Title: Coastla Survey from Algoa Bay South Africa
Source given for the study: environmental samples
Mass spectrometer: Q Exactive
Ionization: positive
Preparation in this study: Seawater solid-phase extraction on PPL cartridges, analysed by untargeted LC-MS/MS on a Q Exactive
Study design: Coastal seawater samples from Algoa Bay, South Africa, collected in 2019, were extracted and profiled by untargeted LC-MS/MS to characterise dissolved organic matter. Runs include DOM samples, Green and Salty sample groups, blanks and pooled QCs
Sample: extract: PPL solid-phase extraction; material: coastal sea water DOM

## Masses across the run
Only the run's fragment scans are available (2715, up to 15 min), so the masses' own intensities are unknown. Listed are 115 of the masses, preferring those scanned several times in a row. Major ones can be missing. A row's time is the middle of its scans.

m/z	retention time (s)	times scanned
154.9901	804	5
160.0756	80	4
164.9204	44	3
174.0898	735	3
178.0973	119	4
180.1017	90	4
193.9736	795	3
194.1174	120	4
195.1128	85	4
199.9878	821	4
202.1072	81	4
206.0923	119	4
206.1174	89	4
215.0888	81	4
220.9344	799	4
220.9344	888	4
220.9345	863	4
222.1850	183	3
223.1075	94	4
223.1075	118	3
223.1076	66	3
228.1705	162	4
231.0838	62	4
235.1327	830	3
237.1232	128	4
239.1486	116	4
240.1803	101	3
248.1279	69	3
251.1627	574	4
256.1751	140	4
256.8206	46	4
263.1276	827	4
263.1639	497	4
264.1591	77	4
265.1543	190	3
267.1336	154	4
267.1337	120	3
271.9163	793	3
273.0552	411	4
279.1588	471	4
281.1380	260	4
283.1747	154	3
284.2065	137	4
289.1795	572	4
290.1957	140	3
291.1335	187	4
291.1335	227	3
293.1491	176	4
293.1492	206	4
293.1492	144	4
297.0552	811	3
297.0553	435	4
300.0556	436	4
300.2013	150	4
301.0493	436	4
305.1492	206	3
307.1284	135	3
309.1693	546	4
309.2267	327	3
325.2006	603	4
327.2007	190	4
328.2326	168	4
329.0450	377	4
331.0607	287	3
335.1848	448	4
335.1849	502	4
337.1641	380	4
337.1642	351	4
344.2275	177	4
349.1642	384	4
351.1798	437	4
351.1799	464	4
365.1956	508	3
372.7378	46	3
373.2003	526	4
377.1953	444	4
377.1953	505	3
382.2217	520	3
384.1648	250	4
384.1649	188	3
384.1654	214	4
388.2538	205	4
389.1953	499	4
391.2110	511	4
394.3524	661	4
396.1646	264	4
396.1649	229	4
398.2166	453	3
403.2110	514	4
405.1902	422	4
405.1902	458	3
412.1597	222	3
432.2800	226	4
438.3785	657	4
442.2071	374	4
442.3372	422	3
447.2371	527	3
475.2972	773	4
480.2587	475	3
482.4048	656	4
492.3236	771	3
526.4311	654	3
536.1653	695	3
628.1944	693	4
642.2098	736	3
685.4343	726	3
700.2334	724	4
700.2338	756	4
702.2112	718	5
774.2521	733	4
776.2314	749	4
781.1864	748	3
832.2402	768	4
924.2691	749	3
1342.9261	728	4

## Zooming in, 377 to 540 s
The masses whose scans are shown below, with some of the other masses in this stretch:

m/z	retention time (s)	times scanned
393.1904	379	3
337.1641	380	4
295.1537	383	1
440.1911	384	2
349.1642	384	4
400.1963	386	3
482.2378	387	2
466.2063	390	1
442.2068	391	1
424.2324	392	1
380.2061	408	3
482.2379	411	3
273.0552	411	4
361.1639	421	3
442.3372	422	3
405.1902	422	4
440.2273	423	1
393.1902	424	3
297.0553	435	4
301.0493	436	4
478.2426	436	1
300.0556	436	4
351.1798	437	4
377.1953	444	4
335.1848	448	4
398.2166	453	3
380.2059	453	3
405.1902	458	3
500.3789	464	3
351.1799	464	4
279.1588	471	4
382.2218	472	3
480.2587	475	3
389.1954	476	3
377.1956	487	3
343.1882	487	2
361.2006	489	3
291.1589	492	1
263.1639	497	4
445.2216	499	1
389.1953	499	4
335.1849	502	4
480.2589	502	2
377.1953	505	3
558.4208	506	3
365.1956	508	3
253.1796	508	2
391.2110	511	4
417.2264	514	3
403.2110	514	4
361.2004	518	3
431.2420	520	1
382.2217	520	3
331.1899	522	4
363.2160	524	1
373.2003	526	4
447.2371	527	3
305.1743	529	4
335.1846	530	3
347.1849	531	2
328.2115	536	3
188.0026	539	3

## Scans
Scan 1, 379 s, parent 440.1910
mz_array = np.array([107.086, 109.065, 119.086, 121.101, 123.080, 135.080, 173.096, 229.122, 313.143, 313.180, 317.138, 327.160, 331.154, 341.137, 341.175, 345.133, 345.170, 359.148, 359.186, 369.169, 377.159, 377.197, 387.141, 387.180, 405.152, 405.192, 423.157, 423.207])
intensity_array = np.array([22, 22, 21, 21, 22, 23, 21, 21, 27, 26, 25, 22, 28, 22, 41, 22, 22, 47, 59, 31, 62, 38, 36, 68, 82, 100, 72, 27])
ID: Ion C21H30NO9+, likely [M+NH4]+ of C21H26O9; structure open. Estimated probability 0.95.
Peak assignments: m/z 377.159 C20H25O7+ loss of CH5NO2; m/z 345.170 C20H25O5+ loss of CH5NO4; m/z 345.133 C19H21O6+; m/z 331.154 C19H23O5+ loss of C2H7NO4; m/z 327.160 C20H23O4+; m/z 317.138 C18H21O5+ loss of C3H9NO4; m/z 313.180 C20H25O3+ loss of CH5NO6; m/z 313.143 C19H21O4+; m/z 229.122 C15H17O2+; m/z 173.096 C12H13O+; m/z 119.086 C9H11+; m/z 109.065 C7H9O+; m/z 107.086 C8H11+

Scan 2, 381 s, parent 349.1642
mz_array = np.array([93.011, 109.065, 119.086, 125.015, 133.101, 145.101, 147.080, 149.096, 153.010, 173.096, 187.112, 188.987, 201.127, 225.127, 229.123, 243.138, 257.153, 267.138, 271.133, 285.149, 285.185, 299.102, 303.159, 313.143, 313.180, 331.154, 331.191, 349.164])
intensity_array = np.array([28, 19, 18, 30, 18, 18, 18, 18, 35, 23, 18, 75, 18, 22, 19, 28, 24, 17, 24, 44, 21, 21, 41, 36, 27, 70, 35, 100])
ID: Ion C19H25O6+, likely [M+H]+ of C19H24O6; structure open. Estimated probability 0.87.
Peak assignments: m/z 349.164 precursor; m/z 331.154 C19H23O5+ loss of H2O; m/z 313.143 C19H21O4+ loss of 2 H2O; m/z 303.159 C18H23O4+ loss of CH2O2; m/z 285.149 C18H21O3+ loss of CH2O2 + H2O; m/z 271.133 C17H19O3+ loss of C2H6O3; m/z 267.138 C18H19O2+; m/z 257.153 C17H21O2+ loss of C2H4O4; m/z 243.138 C16H19O2+ loss of C3H6O4; m/z 229.123 C15H17O2+ loss of C4H8O4; m/z 225.127 C16H17O+ loss of C3H8O5; m/z 201.127 C14H17O+ loss of C5H8O5; m/z 187.112 C13H15O+ loss of C6H10O5; m/z 173.096 C12H13O+ loss of C7H12O5; m/z 149.096 C10H13O+; m/z 147.080 C10H11O+; m/z 119.086 C9H11+; m/z 109.065 C7H9O+

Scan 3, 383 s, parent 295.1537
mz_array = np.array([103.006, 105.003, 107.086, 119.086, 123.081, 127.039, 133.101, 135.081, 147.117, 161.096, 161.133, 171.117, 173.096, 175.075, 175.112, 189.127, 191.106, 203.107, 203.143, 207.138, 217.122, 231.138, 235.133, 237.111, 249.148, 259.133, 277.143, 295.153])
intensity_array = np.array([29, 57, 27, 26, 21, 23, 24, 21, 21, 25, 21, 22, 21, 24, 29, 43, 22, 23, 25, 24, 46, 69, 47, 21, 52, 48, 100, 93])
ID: Best ion formula, uncertain: C16H23O5+. Estimated probability 0.89.
Peak assignments: m/z 295.153 precursor; m/z 277.143 C16H21O4+ loss of H2O; m/z 259.133 C16H19O3+ loss of 2 H2O; m/z 249.148 C15H21O3+ loss of CH2O2; m/z 235.133 C14H19O3+ loss of C2H4O2; m/z 231.138 C15H19O2+ loss of CH2O2 + H2O; m/z 217.122 C14H17O2+ loss of C2H6O3; m/z 207.138 C13H19O2+ loss of C3H4O3; m/z 203.143 C14H19O+ loss of C2H4O4; m/z 203.107 C13H15O2+ loss of C3H8O3; m/z 191.106 C12H15O2+ loss of C4H8O3; m/z 189.127 C13H17O+ loss of C3H6O4; m/z 175.112 C12H15O+ loss of C4H8O4; m/z 175.075 C11H11O2+ loss of C5H12O3; m/z 173.096 C12H13O+ loss of C4H10O4; m/z 171.117 C13H15+ loss of C3H8O5; m/z 161.133 C12H17+ loss of C4H6O5; m/z 147.117 C11H15+ loss of C5H8O5; m/z 127.039 C6H7O3+ loss of C10H16O2; m/z 119.086 C9H11+ loss of C7H12O5; m/z 107.086 C8H11+ loss of C8H12O5

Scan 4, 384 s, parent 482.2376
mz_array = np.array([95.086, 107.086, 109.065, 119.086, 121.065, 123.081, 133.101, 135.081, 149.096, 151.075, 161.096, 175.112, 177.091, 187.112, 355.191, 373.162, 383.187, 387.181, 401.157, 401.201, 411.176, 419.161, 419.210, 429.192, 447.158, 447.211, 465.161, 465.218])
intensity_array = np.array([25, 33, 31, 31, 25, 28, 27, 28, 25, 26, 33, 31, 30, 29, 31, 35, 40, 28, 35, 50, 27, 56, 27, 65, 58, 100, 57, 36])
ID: Ion C24H36NO9+, likely [M+NH4]+ of C24H32O9; structure open. Estimated probability 0.96.
Peak assignments: m/z 429.192 C24H29O7+ loss of 2 H2O + NH3; m/z 387.181 C22H27O6+; m/z 355.191 C22H27O4+; m/z 187.112 C13H15O+; m/z 177.091 C11H13O2+; m/z 175.112 C12H15O+; m/z 151.075 C9H11O2+; m/z 149.096 C10H13O+; m/z 121.065 C8H9O+; m/z 119.086 C9H11+; m/z 109.065 C7H9O+; m/z 107.086 C8H11+; m/z 95.086 C7H11+

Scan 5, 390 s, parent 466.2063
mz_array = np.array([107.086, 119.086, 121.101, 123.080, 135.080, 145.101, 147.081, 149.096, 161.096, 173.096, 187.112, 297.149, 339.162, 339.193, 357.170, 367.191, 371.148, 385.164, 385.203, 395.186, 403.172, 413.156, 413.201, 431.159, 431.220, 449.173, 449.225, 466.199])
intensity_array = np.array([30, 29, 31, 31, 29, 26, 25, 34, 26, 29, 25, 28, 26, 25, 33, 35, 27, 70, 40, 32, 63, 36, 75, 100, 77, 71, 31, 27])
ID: Ion C23H32NO9+, likely [M+NH4]+ of C23H28O9; structure open. A better scan would help confirm this. Estimated probability 0.90.
Peak assignments: m/z 385.164 C22H25O6+; m/z 371.148 C21H23O6+; m/z 357.170 C21H25O5+ loss of C2H7NO4; m/z 297.149 C19H21O3+ loss of C4H11NO6; m/z 187.112 C13H15O+; m/z 173.096 C12H13O+; m/z 149.096 C10H13O+; m/z 147.081 C10H11O+; m/z 119.086 C9H11+; m/z 107.086 C8H11+

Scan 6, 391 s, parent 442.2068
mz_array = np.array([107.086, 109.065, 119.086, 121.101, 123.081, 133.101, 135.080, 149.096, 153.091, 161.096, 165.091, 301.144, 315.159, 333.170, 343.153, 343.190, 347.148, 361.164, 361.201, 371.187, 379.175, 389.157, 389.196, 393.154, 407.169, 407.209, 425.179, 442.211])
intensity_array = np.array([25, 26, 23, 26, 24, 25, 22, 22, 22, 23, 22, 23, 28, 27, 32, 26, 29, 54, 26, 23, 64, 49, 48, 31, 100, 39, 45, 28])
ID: Ion C21H32NO9+, likely [M+NH4]+ of C21H28O9; structure open. Estimated probability 0.94.
Peak assignments: m/z 442.211 precursor; m/z 393.154 C20H25O8+; m/z 379.175 C20H27O7+ loss of CH5NO2; m/z 343.153 C20H23O5+; m/z 333.170 C19H25O5+ loss of C2H7NO4; m/z 315.159 C19H23O4+; m/z 301.144 C18H21O4+; m/z 165.091 C10H13O2+; m/z 153.091 C9H13O2+; m/z 149.096 C10H13O+; m/z 119.086 C9H11+; m/z 109.065 C7H9O+; m/z 107.086 C8H11+

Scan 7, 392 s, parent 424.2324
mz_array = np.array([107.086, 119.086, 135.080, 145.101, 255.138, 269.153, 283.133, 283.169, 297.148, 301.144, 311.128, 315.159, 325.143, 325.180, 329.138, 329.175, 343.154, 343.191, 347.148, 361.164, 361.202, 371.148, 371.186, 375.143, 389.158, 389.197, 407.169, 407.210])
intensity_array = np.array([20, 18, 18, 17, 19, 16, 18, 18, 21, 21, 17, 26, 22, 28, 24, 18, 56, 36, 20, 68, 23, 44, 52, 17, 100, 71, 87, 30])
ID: Ion C22H34NO7+, likely [M+NH4]+ of C22H30O7; structure open. Estimated probability 0.89.
Peak assignments: m/z 389.197 C22H29O6+ loss of H2O + NH3; m/z 371.186 C22H27O5+ loss of 2 H2O + NH3; m/z 361.202 C21H29O5+ loss of CH5NO2; m/z 361.164 C20H25O6+; m/z 347.148 C19H23O6+; m/z 343.191 C21H27O4+; m/z 343.154 C20H23O5+; m/z 329.175 C20H25O4+; m/z 329.138 C19H21O5+; m/z 325.180 C21H25O3+; m/z 325.143 C20H21O4+; m/z 315.159 C19H23O4+; m/z 311.128 C19H19O4+; m/z 297.148 C19H21O3+; m/z 283.169 C19H23O2+; m/z 119.086 C9H11+; m/z 107.086 C8H11+

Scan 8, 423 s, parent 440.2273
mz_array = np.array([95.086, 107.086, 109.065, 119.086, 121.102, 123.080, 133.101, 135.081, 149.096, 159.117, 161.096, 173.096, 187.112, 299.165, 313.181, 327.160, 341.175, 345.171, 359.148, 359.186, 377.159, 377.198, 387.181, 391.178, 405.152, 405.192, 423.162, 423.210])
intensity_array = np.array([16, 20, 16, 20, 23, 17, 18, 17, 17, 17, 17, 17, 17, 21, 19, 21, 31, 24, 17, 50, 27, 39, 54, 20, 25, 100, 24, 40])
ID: Ion C22H34NO8+, likely [M+NH4]+ of C22H30O8; structure open. Estimated probability 0.93.
Peak assignments: m/z 387.181 C22H27O6+ loss of 2 H2O + NH3; m/z 377.159 C20H25O7+; m/z 359.186 C21H27O5+; m/z 345.171 C20H25O5+; m/z 341.175 C21H25O4+; m/z 327.160 C20H23O4+; m/z 187.112 C13H15O+; m/z 173.096 C12H13O+; m/z 159.117 C12H15+; m/z 149.096 C10H13O+; m/z 119.086 C9H11+; m/z 109.065 C7H9O+; m/z 107.086 C8H11+; m/z 95.086 C7H11+

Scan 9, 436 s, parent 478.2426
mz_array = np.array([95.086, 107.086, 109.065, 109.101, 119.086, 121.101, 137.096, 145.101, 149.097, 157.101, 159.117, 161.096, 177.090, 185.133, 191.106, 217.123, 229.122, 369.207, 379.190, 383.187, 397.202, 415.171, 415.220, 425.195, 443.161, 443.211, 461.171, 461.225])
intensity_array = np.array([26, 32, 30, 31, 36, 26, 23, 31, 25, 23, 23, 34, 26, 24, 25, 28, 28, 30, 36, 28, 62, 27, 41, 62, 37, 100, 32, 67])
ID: The ion is C25H36NO8+. Estimated probability 0.98.
Peak assignments: m/z 415.220 C20H33NO8+•; m/z 397.202 C24H29O5+; m/z 379.190 C24H27O4+; m/z 369.207 C23H29O4+ loss of C2H7NO4; m/z 229.122 C15H17O2+; m/z 217.123 C14H17O2+; m/z 191.106 C12H15O2+; m/z 185.133 C14H17+; m/z 177.090 C11H13O2+; m/z 159.117 C12H15+; m/z 157.101 C12H13+; m/z 149.097 C10H13O+; m/z 137.096 C9H13O+; m/z 119.086 C9H11+; m/z 109.101 C8H13+; m/z 109.065 C7H9O+; m/z 107.086 C8H11+; m/z 95.086 C7H11+

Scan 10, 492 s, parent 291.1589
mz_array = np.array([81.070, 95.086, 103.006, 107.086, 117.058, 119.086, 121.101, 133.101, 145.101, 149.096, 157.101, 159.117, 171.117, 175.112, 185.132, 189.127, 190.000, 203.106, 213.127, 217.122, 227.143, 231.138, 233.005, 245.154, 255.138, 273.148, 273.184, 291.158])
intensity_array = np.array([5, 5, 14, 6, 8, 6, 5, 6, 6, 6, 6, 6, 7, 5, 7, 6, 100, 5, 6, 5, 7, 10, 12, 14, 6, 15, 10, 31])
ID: The ion is C17H23O4+. Some main peaks are unassigned, so the spectrum may be mixed.

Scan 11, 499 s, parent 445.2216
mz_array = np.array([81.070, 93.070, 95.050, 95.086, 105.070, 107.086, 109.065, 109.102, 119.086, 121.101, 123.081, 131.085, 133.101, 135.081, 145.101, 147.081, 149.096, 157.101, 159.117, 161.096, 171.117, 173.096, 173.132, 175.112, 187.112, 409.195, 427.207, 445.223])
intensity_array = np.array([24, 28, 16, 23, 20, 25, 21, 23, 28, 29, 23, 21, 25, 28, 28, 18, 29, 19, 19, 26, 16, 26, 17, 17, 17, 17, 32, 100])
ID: The ion is C25H33O7+. Estimated probability 1.00.
Peak assignments: m/z 445.223 precursor; m/z 187.112 C13H15O+; m/z 175.112 C12H15O+; m/z 173.132 C13H17+; m/z 173.096 C12H13O+; m/z 171.117 C13H15+; m/z 159.117 C12H15+; m/z 157.101 C12H13+; m/z 149.096 C10H13O+; m/z 147.081 C10H11O+; m/z 131.085 C10H11+; m/z 119.086 C9H11+; m/z 109.102 C8H13+; m/z 109.065 C7H9O+; m/z 107.086 C8H11+; m/z 105.070 C8H9+; m/z 95.086 C7H11+; m/z 95.050 C6H7O+; m/z 93.070 C7H9+; m/z 81.070 C6H9+

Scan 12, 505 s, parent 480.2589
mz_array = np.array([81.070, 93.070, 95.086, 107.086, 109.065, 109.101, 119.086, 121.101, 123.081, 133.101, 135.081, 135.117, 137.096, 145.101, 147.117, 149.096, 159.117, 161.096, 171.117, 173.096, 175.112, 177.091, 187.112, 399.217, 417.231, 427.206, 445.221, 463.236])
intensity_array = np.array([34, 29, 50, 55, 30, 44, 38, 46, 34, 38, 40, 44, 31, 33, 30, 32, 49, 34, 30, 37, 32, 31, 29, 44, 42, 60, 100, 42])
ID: Ion C25H38NO8+, likely [M+NH4]+ of C25H34O8; structure open. Estimated probability 0.96.
Peak assignments: m/z 399.217 C24H31O5+; m/z 187.112 C13H15O+; m/z 177.091 C11H13O2+; m/z 175.112 C12H15O+; m/z 173.096 C12H13O+; m/z 171.117 C13H15+; m/z 159.117 C12H15+; m/z 149.096 C10H13O+; m/z 147.117 C11H15+; m/z 137.096 C9H13O+; m/z 135.117 C10H15+; m/z 119.086 C9H11+; m/z 109.101 C8H13+; m/z 109.065 C7H9O+; m/z 107.086 C8H11+; m/z 95.086 C7H11+; m/z 93.070 C7H9+; m/z 81.070 C6H9+

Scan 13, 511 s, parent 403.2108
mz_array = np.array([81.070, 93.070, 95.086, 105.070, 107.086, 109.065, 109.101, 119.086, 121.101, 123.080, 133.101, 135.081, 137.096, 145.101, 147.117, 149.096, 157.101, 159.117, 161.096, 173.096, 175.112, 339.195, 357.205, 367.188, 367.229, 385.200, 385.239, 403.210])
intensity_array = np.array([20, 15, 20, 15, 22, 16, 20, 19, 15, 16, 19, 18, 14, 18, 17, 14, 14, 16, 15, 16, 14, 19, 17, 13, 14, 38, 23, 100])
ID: The ion is C23H31O6+. Estimated probability 0.99.
Peak assignments: m/z 403.210 precursor; m/z 339.195 C22H27O3+ loss of CH2O2 + H2O; m/z 175.112 C12H15O+; m/z 173.096 C12H13O+; m/z 159.117 C12H15+; m/z 157.101 C12H13+; m/z 149.096 C10H13O+; m/z 147.117 C11H15+; m/z 137.096 C9H13O+; m/z 119.086 C9H11+; m/z 109.101 C8H13+; m/z 109.065 C7H9O+; m/z 107.086 C8H11+; m/z 105.070 C8H9+; m/z 95.086 C7H11+; m/z 93.070 C7H9+; m/z 81.070 C6H9+

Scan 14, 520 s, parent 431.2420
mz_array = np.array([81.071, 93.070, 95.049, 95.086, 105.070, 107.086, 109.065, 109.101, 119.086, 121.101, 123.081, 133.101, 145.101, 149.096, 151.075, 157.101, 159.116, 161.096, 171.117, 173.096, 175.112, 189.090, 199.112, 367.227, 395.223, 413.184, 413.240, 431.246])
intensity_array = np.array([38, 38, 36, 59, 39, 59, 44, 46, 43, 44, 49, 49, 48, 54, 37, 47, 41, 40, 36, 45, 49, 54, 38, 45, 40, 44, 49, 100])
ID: Ion C25H35O6+, likely [M+H]+ of C25H34O6; structure open. Estimated probability 0.82.
Peak assignments: m/z 431.246 precursor; m/z 367.227 C24H31O3+ loss of CH2O2 + H2O; m/z 199.112 C14H15O+; m/z 189.090 C12H13O2+; m/z 175.112 C12H15O+; m/z 173.096 C12H13O+; m/z 171.117 C13H15+; m/z 159.116 C12H15+; m/z 157.101 C12H13+; m/z 151.075 C9H11O2+; m/z 149.096 C10H13O+; m/z 119.086 C9H11+; m/z 109.101 C8H13+; m/z 109.065 C7H9O+; m/z 107.086 C8H11+; m/z 105.070 C8H9+; m/z 95.086 C7H11+; m/z 95.049 C6H7O+; m/z 93.070 C7H9+; m/z 81.071 C6H9+

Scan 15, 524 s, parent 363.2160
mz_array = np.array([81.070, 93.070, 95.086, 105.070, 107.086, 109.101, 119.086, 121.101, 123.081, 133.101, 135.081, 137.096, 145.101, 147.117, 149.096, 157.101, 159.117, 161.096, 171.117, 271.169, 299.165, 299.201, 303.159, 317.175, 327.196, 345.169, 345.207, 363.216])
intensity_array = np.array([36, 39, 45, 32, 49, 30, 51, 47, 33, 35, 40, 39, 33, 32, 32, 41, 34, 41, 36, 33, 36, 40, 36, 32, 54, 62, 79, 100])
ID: Ion C21H31O5+, likely [M+H]+ of C21H30O5; structure open. Estimated probability 0.83.
Peak assignments: m/z 363.216 precursor; m/z 345.207 C21H29O4+ loss of H2O; m/z 327.196 C21H27O3+ loss of 2 H2O; m/z 317.175 C19H25O4+ loss of C2H6O; m/z 303.159 C18H23O4+ loss of C3H8O; m/z 299.201 C20H27O2+ loss of CH2O2 + H2O; m/z 299.165 C19H23O3+; m/z 271.169 C18H23O2+ loss of C3H8O3; m/z 171.117 C13H15+ loss of C8H16O5; m/z 159.117 C12H15+; m/z 157.101 C12H13+; m/z 149.096 C10H13O+; m/z 147.117 C11H15+; m/z 137.096 C9H13O+; m/z 119.086 C9H11+; m/z 109.101 C8H13+; m/z 107.086 C8H11+; m/z 105.070 C8H9+; m/z 95.086 C7H11+; m/z 93.070 C7H9+; m/z 81.070 C6H9+

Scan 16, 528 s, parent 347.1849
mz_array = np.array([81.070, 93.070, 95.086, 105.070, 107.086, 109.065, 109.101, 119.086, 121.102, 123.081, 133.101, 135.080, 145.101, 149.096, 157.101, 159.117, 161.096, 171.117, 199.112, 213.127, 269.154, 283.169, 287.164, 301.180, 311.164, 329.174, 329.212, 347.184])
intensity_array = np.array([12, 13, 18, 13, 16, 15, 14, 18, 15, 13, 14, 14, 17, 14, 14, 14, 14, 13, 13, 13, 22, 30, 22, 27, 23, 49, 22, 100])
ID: The ion is C20H27O5+. Estimated probability 1.00.
Peak assignments: m/z 347.184 precursor; m/z 329.174 C20H25O4+ loss of H2O; m/z 311.164 C20H23O3+ loss of 2 H2O; m/z 301.180 C19H25O3+ loss of CH2O2; m/z 287.164 C18H23O3+ loss of C2H4O2; m/z 283.169 C19H23O2+ loss of CH2O2 + H2O; m/z 269.154 C18H21O2+ loss of C2H6O3; m/z 213.127 C15H17O+ loss of C5H10O4; m/z 199.112 C14H15O+ loss of C6H12O4; m/z 171.117 C13H15+ loss of C7H12O5; m/z 159.117 C12H15+ loss of C8H12O5; m/z 157.101 C12H13+ loss of C8H14O5; m/z 149.096 C10H13O+ loss of C10H14O4; m/z 119.086 C9H11+; m/z 109.101 C8H13+; m/z 109.065 C7H9O+; m/z 107.086 C8H11+; m/z 105.070 C8H9+; m/z 95.086 C7H11+; m/z 93.070 C7H9+; m/z 81.070 C6H9+

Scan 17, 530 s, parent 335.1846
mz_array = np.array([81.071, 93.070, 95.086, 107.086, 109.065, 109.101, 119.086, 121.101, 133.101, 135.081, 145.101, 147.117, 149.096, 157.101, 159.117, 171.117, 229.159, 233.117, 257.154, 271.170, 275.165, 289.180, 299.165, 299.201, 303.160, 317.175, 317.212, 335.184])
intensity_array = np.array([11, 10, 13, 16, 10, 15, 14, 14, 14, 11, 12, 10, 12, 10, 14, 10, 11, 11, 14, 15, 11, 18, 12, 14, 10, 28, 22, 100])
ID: The ion is C19H27O5+. Estimated probability 1.00.
Peak assignments: m/z 335.184 precursor; m/z 317.175 C19H25O4+ loss of H2O; m/z 303.160 C18H23O4+ loss of CH4O; m/z 299.165 C19H23O3+ loss of 2 H2O; m/z 289.180 C18H25O3+ loss of CH2O2; m/z 275.165 C17H23O3+ loss of C2H4O2; m/z 271.170 C18H23O2+ loss of CH2O2 + H2O; m/z 257.154 C17H21O2+ loss of C2H6O3; m/z 233.117 C14H17O3+ loss of C5H10O2; m/z 229.159 C16H21O+ loss of C3H6O4; m/z 171.117 C13H15+ loss of C6H12O5; m/z 159.117 C12H15+ loss of C7H12O5; m/z 157.101 C12H13+ loss of C7H14O5; m/z 149.096 C10H13O+ loss of C9H14O4; m/z 147.117 C11H15+ loss of C8H12O5; m/z 119.086 C9H11+; m/z 109.101 C8H13+; m/z 109.065 C7H9O+; m/z 107.086 C8H11+; m/z 95.086 C7H11+; m/z 93.070 C7H9+; m/z 81.071 C6H9+

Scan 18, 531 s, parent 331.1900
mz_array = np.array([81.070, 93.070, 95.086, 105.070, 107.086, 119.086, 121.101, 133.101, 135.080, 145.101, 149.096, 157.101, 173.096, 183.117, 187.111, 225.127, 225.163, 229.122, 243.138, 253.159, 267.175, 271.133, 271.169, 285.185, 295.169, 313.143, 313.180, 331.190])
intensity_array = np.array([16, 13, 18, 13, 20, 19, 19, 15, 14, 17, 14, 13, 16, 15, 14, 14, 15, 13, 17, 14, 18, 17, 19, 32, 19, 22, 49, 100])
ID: The ion is C20H27O4+. Estimated probability 1.00.
Peak assignments: m/z 331.190 precursor; m/z 313.180 C20H25O3+ loss of H2O; m/z 295.169 C20H23O2+ loss of 2 H2O; m/z 285.185 C19H25O2+ loss of CH2O2; m/z 271.169 C18H23O2+ loss of C2H4O2; m/z 271.133 C17H19O3+ loss of C3H8O; m/z 267.175 C19H23O+ loss of CH2O2 + H2O; m/z 253.159 C18H21O+ loss of C2H6O3; m/z 243.138 C16H19O2+ loss of C4H8O2; m/z 229.122 C15H17O2+ loss of C5H10O2; m/z 225.163 C17H21+ loss of C3H6O4; m/z 225.127 C16H17O+ loss of C4H10O3; m/z 187.111 C13H15O+ loss of C7H12O3; m/z 183.117 C14H15+ loss of C6H12O4; m/z 173.096 C12H13O+ loss of C8H14O3; m/z 157.101 C12H13+ loss of C8H14O4; m/z 149.096 C10H13O+ loss of C10H14O3; m/z 119.086 C9H11+; m/z 107.086 C8H11+; m/z 105.070 C8H9+; m/z 95.086 C7H11+; m/z 93.070 C7H9+; m/z 81.070 C6H9+

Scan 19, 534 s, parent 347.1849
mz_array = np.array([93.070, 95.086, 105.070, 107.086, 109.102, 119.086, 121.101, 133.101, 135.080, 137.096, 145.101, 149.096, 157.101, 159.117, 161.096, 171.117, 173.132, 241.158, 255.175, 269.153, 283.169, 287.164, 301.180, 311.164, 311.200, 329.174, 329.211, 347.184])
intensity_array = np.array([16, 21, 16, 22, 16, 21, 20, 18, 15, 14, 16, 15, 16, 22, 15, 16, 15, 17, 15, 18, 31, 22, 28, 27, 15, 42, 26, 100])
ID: The ion is C20H27O5+. Estimated probability 1.00.
Peak assignments: m/z 347.184 precursor; m/z 329.174 C20H25O4+ loss of H2O; m/z 311.164 C20H23O3+ loss of 2 H2O; m/z 301.180 C19H25O3+ loss of CH2O2; m/z 287.164 C18H23O3+ loss of C2H4O2; m/z 283.169 C19H23O2+ loss of CH2O2 + H2O; m/z 269.153 C18H21O2+ loss of C2H6O3; m/z 255.175 C18H23O+ loss of C2H4O4; m/z 173.132 C13H17+ loss of C7H10O5; m/z 171.117 C13H15+ loss of C7H12O5; m/z 159.117 C12H15+ loss of C8H12O5; m/z 157.101 C12H13+ loss of C8H14O5; m/z 149.096 C10H13O+ loss of C10H14O4; m/z 137.096 C9H13O+; m/z 119.086 C9H11+; m/z 109.102 C8H13+; m/z 107.086 C8H11+; m/z 105.070 C8H9+; m/z 95.086 C7H11+; m/z 93.070 C7H9+

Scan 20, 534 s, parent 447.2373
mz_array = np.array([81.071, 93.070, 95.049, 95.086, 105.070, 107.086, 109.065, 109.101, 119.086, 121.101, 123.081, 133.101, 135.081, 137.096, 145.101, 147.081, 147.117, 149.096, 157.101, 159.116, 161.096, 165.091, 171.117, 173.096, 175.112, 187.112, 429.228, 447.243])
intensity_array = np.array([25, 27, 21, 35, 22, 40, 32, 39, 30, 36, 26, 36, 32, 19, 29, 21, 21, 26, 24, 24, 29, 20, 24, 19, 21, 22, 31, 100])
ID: [M+H]+ of C25H34O7. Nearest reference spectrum Atranone B, CC1=CCC2C(C(C)C)=C(OC)C(=O)OC2(C)CCC(C)=C2OC(=O)C3C2C1OC3(C)O; the fit is partial, so an isomer is as likely. Belongs to Organoheterocyclic compounds > Furofurans.
Peak assignments: m/z 447.243 precursor; m/z 175.112 C12H15O+; m/z 173.096 C12H13O+; m/z 171.117 C13H15+; m/z 159.116 C12H15+; m/z 157.101 C12H13+; m/z 149.096 C10H13O+; m/z 147.117 C11H15+; m/z 147.081 C10H11O+; m/z 137.096 C9H13O+; m/z 119.086 C9H11+; m/z 109.101 C8H13+; m/z 109.065 C7H9O+; m/z 107.086 C8H11+; m/z 105.070 C8H9+; m/z 95.086 C7H11+; m/z 95.049 C6H7O+; m/z 93.070 C7H9+; m/z 81.071 C6H9+

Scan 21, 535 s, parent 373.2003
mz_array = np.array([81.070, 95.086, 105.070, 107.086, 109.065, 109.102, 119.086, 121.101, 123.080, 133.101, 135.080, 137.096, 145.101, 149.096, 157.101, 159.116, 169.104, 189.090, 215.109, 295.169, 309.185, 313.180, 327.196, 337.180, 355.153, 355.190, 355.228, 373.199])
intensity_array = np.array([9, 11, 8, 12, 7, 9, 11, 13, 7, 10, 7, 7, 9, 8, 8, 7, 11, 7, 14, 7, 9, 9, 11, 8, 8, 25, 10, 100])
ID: The ion is C22H29O5+. Estimated probability 0.99.
Peak assignments: m/z 373.199 precursor; m/z 355.190 C22H27O4+ loss of H2O; m/z 337.180 C22H25O3+ loss of 2 H2O; m/z 327.196 C21H27O3+ loss of CH2O2; m/z 313.180 C20H25O3+ loss of C2H4O2; m/z 309.185 C21H25O2+ loss of CH2O2 + H2O; m/z 295.169 C20H23O2+ loss of C2H6O3; m/z 189.090 C12H13O2+ loss of C10H16O3; m/z 159.116 C12H15+; m/z 157.101 C12H13+; m/z 149.096 C10H13O+; m/z 137.096 C9H13O+; m/z 119.086 C9H11+; m/z 109.102 C8H13+; m/z 109.065 C7H9O+; m/z 107.086 C8H11+; m/z 105.070 C8H9+; m/z 95.086 C7H11+; m/z 81.070 C6H9+

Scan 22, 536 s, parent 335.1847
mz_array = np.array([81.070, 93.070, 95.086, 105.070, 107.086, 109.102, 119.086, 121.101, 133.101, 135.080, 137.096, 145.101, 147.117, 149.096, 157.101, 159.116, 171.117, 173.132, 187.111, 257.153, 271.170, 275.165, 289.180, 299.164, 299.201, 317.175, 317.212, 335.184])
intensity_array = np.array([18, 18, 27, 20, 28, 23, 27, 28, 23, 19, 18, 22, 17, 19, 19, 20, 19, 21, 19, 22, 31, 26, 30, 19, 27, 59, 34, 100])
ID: The ion is C19H27O5+. Estimated probability 1.00.
Peak assignments: m/z 335.184 precursor; m/z 317.175 C19H25O4+ loss of H2O; m/z 299.164 C19H23O3+ loss of 2 H2O; m/z 289.180 C18H25O3+ loss of CH2O2; m/z 275.165 C17H23O3+ loss of C2H4O2; m/z 271.170 C18H23O2+ loss of CH2O2 + H2O; m/z 257.153 C17H21O2+ loss of C2H6O3; m/z 187.111 C13H15O+ loss of C6H12O4; m/z 173.132 C13H17+ loss of C6H10O5; m/z 171.117 C13H15+ loss of C6H12O5; m/z 159.116 C12H15+ loss of C7H12O5; m/z 157.101 C12H13+ loss of C7H14O5; m/z 149.096 C10H13O+ loss of C9H14O4; m/z 147.117 C11H15+ loss of C8H12O5; m/z 137.096 C9H13O+ loss of C10H14O4; m/z 119.086 C9H11+; m/z 109.102 C8H13+; m/z 107.086 C8H11+; m/z 105.070 C8H9+; m/z 95.086 C7H11+; m/z 93.070 C7H9+; m/z 81.070 C6H9+

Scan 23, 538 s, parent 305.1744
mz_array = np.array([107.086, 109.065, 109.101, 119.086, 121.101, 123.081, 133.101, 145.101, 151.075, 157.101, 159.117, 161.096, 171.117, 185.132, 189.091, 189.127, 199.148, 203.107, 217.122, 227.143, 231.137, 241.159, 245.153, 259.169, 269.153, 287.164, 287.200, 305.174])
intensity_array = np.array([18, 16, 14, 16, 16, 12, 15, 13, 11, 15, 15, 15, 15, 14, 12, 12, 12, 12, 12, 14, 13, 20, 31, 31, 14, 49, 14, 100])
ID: The ion is C18H25O4+. Estimated probability 1.00.
Peak assignments: m/z 305.174 precursor; m/z 287.164 C18H23O3+ loss of H2O; m/z 269.153 C18H21O2+ loss of 2 H2O; m/z 259.169 C17H23O2+ loss of CH2O2; m/z 245.153 C16H21O2+ loss of C2H4O2; m/z 241.159 C17H21O+ loss of CH2O2 + H2O; m/z 227.143 C16H19O+ loss of C2H6O3; m/z 217.122 C14H17O2+ loss of C4H8O2; m/z 203.107 C13H15O2+ loss of C5H10O2; m/z 199.148 C15H19+ loss of C3H6O4; m/z 189.127 C13H17O+ loss of C5H8O3; m/z 189.091 C12H13O2+ loss of C6H12O2; m/z 185.132 C14H17+ loss of C4H8O4; m/z 171.117 C13H15+ loss of C5H10O4; m/z 159.117 C12H15+ loss of C6H10O4; m/z 157.101 C12H13+ loss of C6H12O4; m/z 151.075 C9H11O2+ loss of C9H14O2; m/z 119.086 C9H11+ loss of C9H14O4; m/z 109.101 C8H13+ loss of C10H12O4; m/z 109.065 C7H9O+ loss of C11H16O3; m/z 107.086 C8H11+ loss of C10H14O4

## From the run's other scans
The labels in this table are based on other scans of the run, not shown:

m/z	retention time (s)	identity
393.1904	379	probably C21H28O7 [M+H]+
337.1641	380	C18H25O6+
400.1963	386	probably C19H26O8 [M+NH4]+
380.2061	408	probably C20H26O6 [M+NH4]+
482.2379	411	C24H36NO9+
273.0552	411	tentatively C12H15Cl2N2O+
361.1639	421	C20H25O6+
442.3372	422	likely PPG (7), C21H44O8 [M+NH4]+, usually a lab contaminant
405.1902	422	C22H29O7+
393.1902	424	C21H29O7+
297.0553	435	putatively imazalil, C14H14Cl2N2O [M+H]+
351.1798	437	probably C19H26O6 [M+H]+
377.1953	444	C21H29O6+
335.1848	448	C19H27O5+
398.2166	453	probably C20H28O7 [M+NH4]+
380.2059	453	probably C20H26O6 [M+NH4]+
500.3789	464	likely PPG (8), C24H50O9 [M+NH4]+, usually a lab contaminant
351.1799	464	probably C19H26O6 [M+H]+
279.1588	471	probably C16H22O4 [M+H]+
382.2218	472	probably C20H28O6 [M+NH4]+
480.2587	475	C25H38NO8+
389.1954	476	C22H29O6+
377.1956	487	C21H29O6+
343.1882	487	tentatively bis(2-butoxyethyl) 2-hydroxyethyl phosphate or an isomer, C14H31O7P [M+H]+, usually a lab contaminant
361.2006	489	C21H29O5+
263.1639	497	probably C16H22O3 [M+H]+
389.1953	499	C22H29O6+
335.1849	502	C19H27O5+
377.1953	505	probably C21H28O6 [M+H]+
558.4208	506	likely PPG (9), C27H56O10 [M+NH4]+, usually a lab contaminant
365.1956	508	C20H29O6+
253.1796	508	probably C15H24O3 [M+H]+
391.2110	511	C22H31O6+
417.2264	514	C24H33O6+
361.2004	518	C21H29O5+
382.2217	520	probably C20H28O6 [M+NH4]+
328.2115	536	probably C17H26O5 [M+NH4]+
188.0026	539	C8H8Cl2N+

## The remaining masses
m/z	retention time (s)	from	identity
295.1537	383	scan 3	tentatively C16H23O5+
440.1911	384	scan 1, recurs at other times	probably C21H26O9 [M+NH4]+ (perhaps background, or a peak's tail)
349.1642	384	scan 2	probably C19H24O6 [M+H]+
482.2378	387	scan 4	probably C24H32O9 [M+NH4]+
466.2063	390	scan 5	probably C23H28O9 [M+NH4]+
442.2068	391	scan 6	probably C21H28O9 [M+NH4]+
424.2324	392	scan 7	probably C22H30O7 [M+NH4]+
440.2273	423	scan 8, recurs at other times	probably C22H30O8 [M+NH4]+ (perhaps background, or a peak's tail)
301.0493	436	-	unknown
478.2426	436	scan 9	C25H36NO8+
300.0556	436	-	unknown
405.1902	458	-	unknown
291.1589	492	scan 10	probably C17H23O4+ (the spectrum may be mixed)
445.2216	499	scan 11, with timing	probably [M+H-H2O]+ of the molecule that gives 480.2589 (C25H34O8)
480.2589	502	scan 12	probably C25H34O8 [M+NH4]+
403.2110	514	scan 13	C23H31O6+
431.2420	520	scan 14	probably C25H34O6 [M+H]+
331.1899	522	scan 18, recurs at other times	C20H27O4+ (perhaps background, or a peak's tail)
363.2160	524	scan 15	probably C21H30O5 [M+H]+
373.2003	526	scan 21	C22H29O5+
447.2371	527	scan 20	tentatively Atranone B or an isomer, C25H34O7 [M+H]+
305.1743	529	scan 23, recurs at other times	C18H25O4+ (perhaps background, or a peak's tail)
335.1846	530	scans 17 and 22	C19H27O5+
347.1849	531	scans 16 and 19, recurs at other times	C20H27O5+ (perhaps background, or a peak's tail)

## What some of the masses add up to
- At 502 s, 2 masses probably come from one molecule, C25H34O8: 480.2589 [M+NH4]+ and 445.2216 [M+H-H2O]+.